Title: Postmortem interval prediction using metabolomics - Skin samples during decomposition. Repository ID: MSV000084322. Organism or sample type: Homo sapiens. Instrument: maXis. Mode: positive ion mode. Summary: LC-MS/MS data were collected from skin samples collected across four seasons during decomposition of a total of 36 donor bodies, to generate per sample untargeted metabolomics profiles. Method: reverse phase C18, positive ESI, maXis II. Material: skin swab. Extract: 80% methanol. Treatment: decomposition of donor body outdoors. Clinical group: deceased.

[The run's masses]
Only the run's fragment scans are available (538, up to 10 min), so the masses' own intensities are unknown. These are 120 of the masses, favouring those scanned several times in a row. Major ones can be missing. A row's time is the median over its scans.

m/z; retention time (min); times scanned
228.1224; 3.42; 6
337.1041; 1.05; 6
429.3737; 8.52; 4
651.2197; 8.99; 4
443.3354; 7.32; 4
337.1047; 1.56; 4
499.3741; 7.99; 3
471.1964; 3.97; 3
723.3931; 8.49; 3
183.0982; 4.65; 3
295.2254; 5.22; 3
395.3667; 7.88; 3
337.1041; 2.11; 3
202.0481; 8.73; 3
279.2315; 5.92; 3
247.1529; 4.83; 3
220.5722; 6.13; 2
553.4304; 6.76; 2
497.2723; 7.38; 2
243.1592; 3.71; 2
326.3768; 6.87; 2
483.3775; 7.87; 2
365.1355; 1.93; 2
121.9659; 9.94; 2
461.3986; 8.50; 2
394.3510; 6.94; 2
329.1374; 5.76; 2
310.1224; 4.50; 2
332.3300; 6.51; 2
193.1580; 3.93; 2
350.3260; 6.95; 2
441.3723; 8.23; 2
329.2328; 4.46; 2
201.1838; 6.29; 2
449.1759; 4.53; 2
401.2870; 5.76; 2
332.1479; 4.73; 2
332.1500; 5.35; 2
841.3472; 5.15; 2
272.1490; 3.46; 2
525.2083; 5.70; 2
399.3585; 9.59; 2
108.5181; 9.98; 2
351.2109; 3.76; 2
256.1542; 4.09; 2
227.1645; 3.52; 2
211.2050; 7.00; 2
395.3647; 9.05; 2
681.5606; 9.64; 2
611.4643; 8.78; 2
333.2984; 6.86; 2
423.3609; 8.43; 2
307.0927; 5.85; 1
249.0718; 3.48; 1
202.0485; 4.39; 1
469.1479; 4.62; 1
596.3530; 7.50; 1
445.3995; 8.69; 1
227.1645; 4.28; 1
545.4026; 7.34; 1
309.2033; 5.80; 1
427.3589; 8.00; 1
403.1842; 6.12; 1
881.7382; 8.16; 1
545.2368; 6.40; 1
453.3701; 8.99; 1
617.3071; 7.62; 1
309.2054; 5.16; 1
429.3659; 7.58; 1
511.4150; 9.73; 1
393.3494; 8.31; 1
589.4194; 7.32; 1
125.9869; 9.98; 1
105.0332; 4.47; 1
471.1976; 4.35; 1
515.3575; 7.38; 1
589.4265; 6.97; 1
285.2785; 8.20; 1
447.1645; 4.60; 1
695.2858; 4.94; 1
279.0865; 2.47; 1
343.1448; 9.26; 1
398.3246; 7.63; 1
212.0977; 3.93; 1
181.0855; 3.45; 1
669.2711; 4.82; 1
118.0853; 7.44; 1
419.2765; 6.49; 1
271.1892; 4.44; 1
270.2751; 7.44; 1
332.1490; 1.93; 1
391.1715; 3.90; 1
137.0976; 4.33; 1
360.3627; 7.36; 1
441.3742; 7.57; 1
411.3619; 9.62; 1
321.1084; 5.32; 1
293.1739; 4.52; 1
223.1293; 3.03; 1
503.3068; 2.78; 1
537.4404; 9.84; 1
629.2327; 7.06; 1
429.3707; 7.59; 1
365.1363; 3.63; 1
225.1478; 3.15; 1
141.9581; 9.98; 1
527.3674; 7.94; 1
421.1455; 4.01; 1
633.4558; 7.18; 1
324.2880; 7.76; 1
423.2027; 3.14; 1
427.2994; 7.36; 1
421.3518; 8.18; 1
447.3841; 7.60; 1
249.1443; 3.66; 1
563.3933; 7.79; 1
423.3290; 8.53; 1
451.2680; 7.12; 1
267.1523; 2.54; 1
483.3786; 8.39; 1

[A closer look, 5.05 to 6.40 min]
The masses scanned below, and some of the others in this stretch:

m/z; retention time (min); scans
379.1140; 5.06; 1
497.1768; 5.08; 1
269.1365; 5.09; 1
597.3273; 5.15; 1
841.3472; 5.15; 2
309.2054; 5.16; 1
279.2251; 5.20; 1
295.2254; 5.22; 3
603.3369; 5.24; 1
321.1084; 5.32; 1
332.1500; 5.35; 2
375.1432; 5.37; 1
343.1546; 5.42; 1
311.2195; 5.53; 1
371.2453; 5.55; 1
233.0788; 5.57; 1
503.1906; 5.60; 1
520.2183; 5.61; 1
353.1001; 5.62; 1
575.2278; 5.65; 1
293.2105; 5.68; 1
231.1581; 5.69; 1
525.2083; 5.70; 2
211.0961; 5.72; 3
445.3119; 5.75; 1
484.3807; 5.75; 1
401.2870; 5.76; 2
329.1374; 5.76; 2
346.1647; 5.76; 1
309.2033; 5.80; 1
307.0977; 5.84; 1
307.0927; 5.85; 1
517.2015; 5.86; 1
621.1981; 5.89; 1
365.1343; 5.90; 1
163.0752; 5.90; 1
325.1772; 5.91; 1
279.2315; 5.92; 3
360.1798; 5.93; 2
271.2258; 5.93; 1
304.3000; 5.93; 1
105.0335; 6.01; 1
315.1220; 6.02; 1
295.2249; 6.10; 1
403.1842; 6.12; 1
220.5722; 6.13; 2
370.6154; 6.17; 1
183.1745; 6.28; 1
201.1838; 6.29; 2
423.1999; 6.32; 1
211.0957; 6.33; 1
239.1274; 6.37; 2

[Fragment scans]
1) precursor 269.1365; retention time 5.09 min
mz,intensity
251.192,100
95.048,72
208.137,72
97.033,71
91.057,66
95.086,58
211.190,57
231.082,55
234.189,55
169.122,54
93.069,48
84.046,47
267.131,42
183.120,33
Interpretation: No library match. No formula scored well. Low-mass fragments fit 95.086 C7H11+, 84.046 C4H6NO+.

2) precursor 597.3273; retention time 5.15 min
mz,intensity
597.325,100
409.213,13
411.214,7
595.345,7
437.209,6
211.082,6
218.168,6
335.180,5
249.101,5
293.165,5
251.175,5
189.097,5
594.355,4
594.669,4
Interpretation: Ion formula probably C29H50NaO11+. Another ion of the same compound would help confirm this.

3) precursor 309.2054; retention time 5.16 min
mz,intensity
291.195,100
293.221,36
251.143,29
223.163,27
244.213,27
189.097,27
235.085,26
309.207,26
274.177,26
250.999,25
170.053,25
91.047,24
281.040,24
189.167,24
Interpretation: Ion formula probably C18H29O4+. This scan alone may not settle the call. Much of the strong signal is not assigned to this ion.

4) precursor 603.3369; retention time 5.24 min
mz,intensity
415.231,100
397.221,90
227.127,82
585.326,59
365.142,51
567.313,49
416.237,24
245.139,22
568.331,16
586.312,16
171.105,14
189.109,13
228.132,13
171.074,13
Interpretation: Ion formula probably C30H51O12+.
Peak assignments: 585.326: C30H49O11+ loss of H2O; 567.313: C30H47O10+ loss of 2 H2O; 415.231: C21H35O8+; 397.221: C21H33O7+; 365.142: C15H25O10+; 245.139: C12H21O5+; 227.127: C12H19O4+

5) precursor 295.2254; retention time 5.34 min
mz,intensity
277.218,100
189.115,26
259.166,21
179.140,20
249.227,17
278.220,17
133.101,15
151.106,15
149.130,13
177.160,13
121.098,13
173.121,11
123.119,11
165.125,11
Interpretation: The ion is C18H31O3+. Much of the strong signal is not assigned to this ion.

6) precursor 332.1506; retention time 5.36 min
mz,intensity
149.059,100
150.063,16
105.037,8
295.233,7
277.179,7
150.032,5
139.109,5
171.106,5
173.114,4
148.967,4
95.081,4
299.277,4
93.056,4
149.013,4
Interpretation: The ion is C18H22NO5+. This scan alone may not settle the call. (p = 0.96).
Peak assignments: 149.059: C9H9O2+

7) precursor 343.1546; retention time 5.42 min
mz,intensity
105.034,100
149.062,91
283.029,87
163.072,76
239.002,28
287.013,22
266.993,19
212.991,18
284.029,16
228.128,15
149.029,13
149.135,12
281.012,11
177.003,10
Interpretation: Ion formula probably C20H23O5+. Much of the strong signal is not assigned to this ion.

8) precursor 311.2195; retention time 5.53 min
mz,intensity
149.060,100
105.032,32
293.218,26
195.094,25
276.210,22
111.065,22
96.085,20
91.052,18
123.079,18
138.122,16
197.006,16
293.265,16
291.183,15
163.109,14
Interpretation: The ion is C18H31O4+. This scan alone may not settle the call. Much of the strong signal is not assigned to this ion.

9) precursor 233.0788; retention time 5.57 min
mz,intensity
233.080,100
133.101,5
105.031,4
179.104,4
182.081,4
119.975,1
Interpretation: Ion formula probably C11H14NaO4+. Another ion of the same compound would help confirm this.

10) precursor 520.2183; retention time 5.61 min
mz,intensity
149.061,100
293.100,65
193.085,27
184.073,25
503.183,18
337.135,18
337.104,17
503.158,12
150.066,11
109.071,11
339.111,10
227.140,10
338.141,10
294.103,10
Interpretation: Likely formula C26H30O10 ([M+NH4]+, ion C26H34NO10+). This scan alone may not settle the call. (p = 0.88).
Chance of each structure for C26H30O10 [M+NH4]+: O=C(CCC(=O)OCCOCCOC(=O)c1ccccc1)OCCOCCOC(=O)c1ccccc1 (in silico), p=19%; other, p=81%
Peak assignments: 293.100: C15H17O6+; 193.085: C11H13O3+; 149.061: C9H9O2+

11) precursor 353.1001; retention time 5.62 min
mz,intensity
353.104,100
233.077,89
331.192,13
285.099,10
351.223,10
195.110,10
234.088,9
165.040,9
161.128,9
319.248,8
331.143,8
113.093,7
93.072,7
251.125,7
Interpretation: Likely formula C18H18O6 ([M+Na]+, ion C18H18NaO6+). This scan alone may not settle the call. (p = 0.84).
Chance of each structure for C18H18O6 [M+Na]+: O=C(OCCOCCOC(=O)c1ccccc1O)c1ccccc1 (in silico), p=18%; other, p=82%
Peak assignments: 353.104: C18H18NaO6+ (precursor); 233.077: C11H14NaO4+; 165.040: C5H9O6+

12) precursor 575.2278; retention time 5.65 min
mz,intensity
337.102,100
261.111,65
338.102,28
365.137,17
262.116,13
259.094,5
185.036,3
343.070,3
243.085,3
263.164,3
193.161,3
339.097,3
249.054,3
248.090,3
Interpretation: Ion formula probably C31H36NaO9+. (p = 0.60).
Peak assignments: 337.102: C18H18NaO5+

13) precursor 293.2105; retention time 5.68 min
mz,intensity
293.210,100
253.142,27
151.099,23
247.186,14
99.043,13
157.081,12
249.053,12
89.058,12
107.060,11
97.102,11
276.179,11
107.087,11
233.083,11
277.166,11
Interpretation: Ion formula probably C18H29O3+. This scan alone may not settle the call.

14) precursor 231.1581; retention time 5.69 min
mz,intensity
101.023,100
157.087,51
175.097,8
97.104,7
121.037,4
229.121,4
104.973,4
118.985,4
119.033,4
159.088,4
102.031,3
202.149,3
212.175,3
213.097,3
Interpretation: [M+H]+ of C12H22O4, probably Dibutyl succinate, CCCCOC(=O)CCC(=O)OCCCC. (p = 0.81).
Chance of each structure for C12H22O4 [M+H]+: Dibutyl succinate, CCCCOC(=O)CCC(=O)OCCCC, p=81%; other, p=19%
Peak assignments: 175.097: C8H15O4+ (*OC(=O)CCC(=O)OCCCC); 157.087: C8H13O3+ (*C(=O)CCC(=O)OCCCC); 101.023: C4H5O3+

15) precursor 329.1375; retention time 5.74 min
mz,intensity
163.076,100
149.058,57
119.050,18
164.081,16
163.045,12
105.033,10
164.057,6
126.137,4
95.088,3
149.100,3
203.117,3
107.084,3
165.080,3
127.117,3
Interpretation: Ion formula probably C19H21O5+. This scan alone may not settle the call. (p = 0.82).
Peak assignments: 163.076: C10H11O2+; 149.058: C9H9O2+; 119.050: C8H7O+; 105.033: C7H5O+

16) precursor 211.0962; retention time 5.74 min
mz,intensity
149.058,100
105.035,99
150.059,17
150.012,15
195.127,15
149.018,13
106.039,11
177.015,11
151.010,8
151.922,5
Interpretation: The ion is C11H15O4+. This scan alone may not settle the call. Much of the strong signal is not assigned to this ion.

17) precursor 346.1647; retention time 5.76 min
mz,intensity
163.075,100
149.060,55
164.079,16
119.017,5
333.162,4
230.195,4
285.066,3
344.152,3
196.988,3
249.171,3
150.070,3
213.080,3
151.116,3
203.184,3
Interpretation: Ion formula probably C19H24NO5+. This scan alone may not settle the call. (p = 0.81).
Peak assignments: 163.075: C10H11O2+; 149.060: C9H9O2+

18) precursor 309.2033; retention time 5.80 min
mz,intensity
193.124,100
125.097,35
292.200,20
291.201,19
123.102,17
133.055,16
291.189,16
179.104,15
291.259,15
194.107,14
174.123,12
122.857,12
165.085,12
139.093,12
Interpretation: The ion is C18H29O4+. This scan alone may not settle the call.

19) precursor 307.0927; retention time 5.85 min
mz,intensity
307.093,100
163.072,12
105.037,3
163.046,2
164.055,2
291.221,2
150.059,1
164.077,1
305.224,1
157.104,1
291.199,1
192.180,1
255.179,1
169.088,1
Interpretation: Ion formula probably C17H16NaO4+.

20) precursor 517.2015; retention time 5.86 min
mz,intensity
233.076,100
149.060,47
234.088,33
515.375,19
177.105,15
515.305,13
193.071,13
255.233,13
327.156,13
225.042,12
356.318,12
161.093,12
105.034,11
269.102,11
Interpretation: Ion formula probably C27H33O10+. This scan alone may not settle the call.

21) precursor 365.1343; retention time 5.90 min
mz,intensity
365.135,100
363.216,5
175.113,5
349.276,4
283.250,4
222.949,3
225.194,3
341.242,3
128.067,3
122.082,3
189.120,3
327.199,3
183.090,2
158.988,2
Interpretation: The ion is C20H22NaO5+. Another ion of the same compound would help confirm this.

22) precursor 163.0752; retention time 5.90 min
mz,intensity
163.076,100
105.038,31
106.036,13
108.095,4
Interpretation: Ion formula probably C10H11O2+. This scan alone may not settle the call.

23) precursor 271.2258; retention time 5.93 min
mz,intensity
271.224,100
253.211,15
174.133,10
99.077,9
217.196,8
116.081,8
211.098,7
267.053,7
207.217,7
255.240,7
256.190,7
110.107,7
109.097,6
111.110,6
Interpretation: Ion formula probably C16H31O3+. This scan alone may not settle the call.

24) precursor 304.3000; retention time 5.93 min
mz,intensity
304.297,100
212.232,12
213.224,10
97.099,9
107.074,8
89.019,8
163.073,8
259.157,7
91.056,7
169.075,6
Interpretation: Ion formula probably C21H38N+.

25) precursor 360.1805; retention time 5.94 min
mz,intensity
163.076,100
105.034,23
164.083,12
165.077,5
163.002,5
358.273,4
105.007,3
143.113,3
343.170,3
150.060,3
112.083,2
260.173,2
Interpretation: Tentatively Di(propylene glycol) dibenzoate, CC(COCC(C)OC(=O)c1ccccc1)OC(=O)c1ccccc1 (C20H22O5, [M+NH4]+). (p = 0.61).
Chance of each structure for C20H22O5 [M+NH4]+: Di(propylene glycol) dibenzoate, CC(COCC(C)OC(=O)c1ccccc1)OC(=O)c1ccccc1, p=61%; 2-(2-benzoyloxypropoxy)propyl benzoate, CC(COC(=O)c1ccccc1)OCC(C)OC(=O)c1ccccc1, p=14%; 2-(1-benzoyloxypropan-2-yloxy)propyl benzoate, CC(COC(=O)c1ccccc1)OC(C)COC(=O)c1ccccc1, p=6%; 3-(3-benzoyloxypropoxy)propyl benzoate, O=C(OCCCOCCCOC(=O)c1ccccc1)c1ccccc1, p=4%; other, p=15%
Peak assignments: 165.077: C6H13O5+; 163.076: C10H11O2+; 105.034: C7H5O+

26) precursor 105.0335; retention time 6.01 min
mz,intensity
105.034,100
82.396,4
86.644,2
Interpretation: Ion formula probably C7H5O+. May be an in-source fragment.

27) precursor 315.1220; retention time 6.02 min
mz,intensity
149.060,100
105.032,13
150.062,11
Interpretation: [M+H]+ of C18H18O5, probably Diethylene glycol dibenzoate, O=C(OCCOCCOC(=O)c1ccccc1)c1ccccc1. (p = 0.84).
Chance of each structure for C18H18O5 [M+H]+: Diethylene glycol dibenzoate, O=C(OCCOCCOC(=O)c1ccccc1)c1ccccc1, p=84%; other, p=16%
Peak assignments: 149.060: C9H9O2+ (*CCOC(=O)c1ccccc1); 105.032: C7H5O+ benzoyl

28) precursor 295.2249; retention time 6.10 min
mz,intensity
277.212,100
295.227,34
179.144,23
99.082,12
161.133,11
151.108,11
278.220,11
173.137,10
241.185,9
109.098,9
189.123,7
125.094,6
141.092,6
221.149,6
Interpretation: Likely formula C18H30O3 ([M+H]+, ion C18H31O3+).

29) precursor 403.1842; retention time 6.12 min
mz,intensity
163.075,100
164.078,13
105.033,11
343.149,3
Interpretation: Ion formula probably C21H27N2O6+. (p = 0.73).
Peak assignments: 163.075: C10H11O2+; 105.033: C7H5O+

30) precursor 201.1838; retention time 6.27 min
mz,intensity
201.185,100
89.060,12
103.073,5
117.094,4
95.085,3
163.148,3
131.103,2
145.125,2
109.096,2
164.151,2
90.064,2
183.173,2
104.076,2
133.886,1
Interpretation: Ion formula probably C12H25O2+.

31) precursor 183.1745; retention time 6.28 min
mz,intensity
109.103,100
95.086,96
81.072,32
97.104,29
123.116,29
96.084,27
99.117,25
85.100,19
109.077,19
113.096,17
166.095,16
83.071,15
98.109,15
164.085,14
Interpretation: Likely formula C12H22O ([M+H]+, ion C12H23O+). This scan alone may not settle the call. (p = 0.84).
Chance of each structure for C12H22O [M+H]+: Geosmin, CC1CCCC2(C)CCCCC12O, p=20%; 11-methylspiro[5.5]undecan-5-ol, CC1CCCCC12CCCCC2O, p=4%; 4,8-dimethyl-1,2,3,4,4a,5,6,7,8,8a-decahydronaphthalen-2-ol, CC1CC(O)CC2C(C)CCCC12, p=3%; other, p=73%
Peak assignments: 123.116: C9H15+ loss of C3H8O; 113.096: C7H13O+ loss of C5H10; 109.103: C8H13+ loss of C4H10O; 99.117: C7H15+ loss of C5H8O; 95.086: C7H11+ loss of C5H12O; 85.100: C6H13+ loss of C6H10O

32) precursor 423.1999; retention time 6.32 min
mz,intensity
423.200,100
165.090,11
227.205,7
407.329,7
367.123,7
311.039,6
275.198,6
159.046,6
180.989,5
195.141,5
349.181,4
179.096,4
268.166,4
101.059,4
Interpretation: The ion is C20H32NaO8+. Another ion of the same compound would help confirm this.

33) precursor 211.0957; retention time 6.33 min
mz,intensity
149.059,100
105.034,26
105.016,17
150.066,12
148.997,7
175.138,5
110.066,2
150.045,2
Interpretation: [M+H]+ of C11H14O4, probably 2-(2-Hydroxyethoxy)ethyl benzoate, O=C(OCCOCCO)c1ccccc1. (p = 0.74).
Chance of each structure for C11H14O4 [M+H]+: 2-(2-Hydroxyethoxy)ethyl benzoate, O=C(OCCOCCO)c1ccccc1, p=74%; other, p=26%
Peak assignments: 149.059: C9H9O2+ (*CCOC(=O)c1ccccc1); 105.034: C7H5O+ benzoyl

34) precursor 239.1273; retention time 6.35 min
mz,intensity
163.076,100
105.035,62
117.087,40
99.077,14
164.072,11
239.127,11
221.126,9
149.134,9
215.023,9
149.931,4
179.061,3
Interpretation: Likely formula C13H18O4 ([M+H]+, ion C13H19O4+). This scan alone may not settle the call. (p = 0.89).
Peak assignments: 239.127: C13H19O4+ (precursor); 163.076: C10H11O2+ loss of C3H8O2; 149.134: C11H17+ loss of C2H2O4; 105.035: C7H5O+

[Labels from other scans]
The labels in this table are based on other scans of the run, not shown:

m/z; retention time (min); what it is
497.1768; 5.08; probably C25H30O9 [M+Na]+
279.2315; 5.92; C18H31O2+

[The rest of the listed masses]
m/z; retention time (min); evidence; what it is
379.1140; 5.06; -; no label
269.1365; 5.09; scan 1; no label
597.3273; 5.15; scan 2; tentatively C29H50NaO11+
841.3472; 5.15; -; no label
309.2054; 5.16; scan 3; tentatively C18H29O4+ (the spectrum may be mixed)
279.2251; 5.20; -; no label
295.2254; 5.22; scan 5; probably C18H31O3+ (the spectrum may be mixed)
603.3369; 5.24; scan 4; tentatively C30H51O12+
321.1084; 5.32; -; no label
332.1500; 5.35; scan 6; probably C18H22NO5+
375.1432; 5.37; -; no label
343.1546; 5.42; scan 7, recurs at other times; tentatively C20H23O5+ (the spectrum may be mixed) (perhaps background, or a peak's tail)
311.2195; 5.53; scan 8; probably C18H31O4+ (the spectrum may be mixed)
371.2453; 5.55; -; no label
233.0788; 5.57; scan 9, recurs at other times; tentatively C11H14NaO4+ (perhaps background, or a peak's tail)
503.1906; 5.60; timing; probably [M+H]+ of the molecule that gives 520.2183 (C26H30O10)
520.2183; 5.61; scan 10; probably C26H30O10 [M+NH4]+
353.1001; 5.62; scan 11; probably C18H18O6 [M+Na]+
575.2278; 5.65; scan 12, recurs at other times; tentatively C31H36NaO9+ (perhaps background, or a peak's tail)
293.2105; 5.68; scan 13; tentatively C18H29O3+
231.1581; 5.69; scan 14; likely Dibutyl succinate, C12H22O4 [M+H]+, usually a lab contaminant
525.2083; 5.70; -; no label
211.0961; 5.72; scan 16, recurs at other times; probably C11H15O4+ (the spectrum may be mixed) (perhaps background, or a peak's tail)
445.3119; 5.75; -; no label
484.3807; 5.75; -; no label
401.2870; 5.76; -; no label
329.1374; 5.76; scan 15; tentatively C19H21O5+
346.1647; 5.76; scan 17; tentatively C19H24NO5+
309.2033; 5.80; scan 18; probably C18H29O4+
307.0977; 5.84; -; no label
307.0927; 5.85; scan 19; tentatively C17H16NaO4+
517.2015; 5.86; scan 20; tentatively C27H33O10+
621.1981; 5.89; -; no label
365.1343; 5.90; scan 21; probably C20H22NaO5+
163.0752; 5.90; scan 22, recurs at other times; tentatively C10H11O2+ (perhaps background, or a peak's tail)
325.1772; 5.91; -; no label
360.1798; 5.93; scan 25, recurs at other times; tentatively Di(propylene glycol) dibenzoate, C20H22O5 [M+NH4]+, usually a lab contaminant (perhaps background, or a peak's tail)
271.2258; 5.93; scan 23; tentatively C16H31O3+
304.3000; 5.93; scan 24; tentatively C21H38N+
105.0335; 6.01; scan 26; tentatively C7H5O+
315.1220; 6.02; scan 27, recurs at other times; likely Diethylene glycol dibenzoate, C18H18O5 [M+H]+, usually a lab contaminant (perhaps background, or a peak's tail)
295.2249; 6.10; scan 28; probably C18H30O3 [M+H]+
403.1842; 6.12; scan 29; tentatively C21H27N2O6+
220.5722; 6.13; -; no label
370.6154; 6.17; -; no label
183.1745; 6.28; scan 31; probably C12H22O [M+H]+
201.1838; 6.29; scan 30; tentatively C12H25O2+
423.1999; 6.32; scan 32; probably C20H32NaO8+
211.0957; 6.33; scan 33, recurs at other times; likely 2-(2-Hydroxyethoxy)ethyl benzoate, C11H14O4 [M+H]+, usually a lab contaminant (perhaps background, or a peak's tail)
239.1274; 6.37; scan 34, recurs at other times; probably C13H18O4 [M+H]+ (perhaps background, or a peak's tail)

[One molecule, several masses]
- At 5.61 min, 2 masses probably come from one molecule, C26H30O10: 520.2183 [M+NH4]+ and 503.1906 [M+H]+.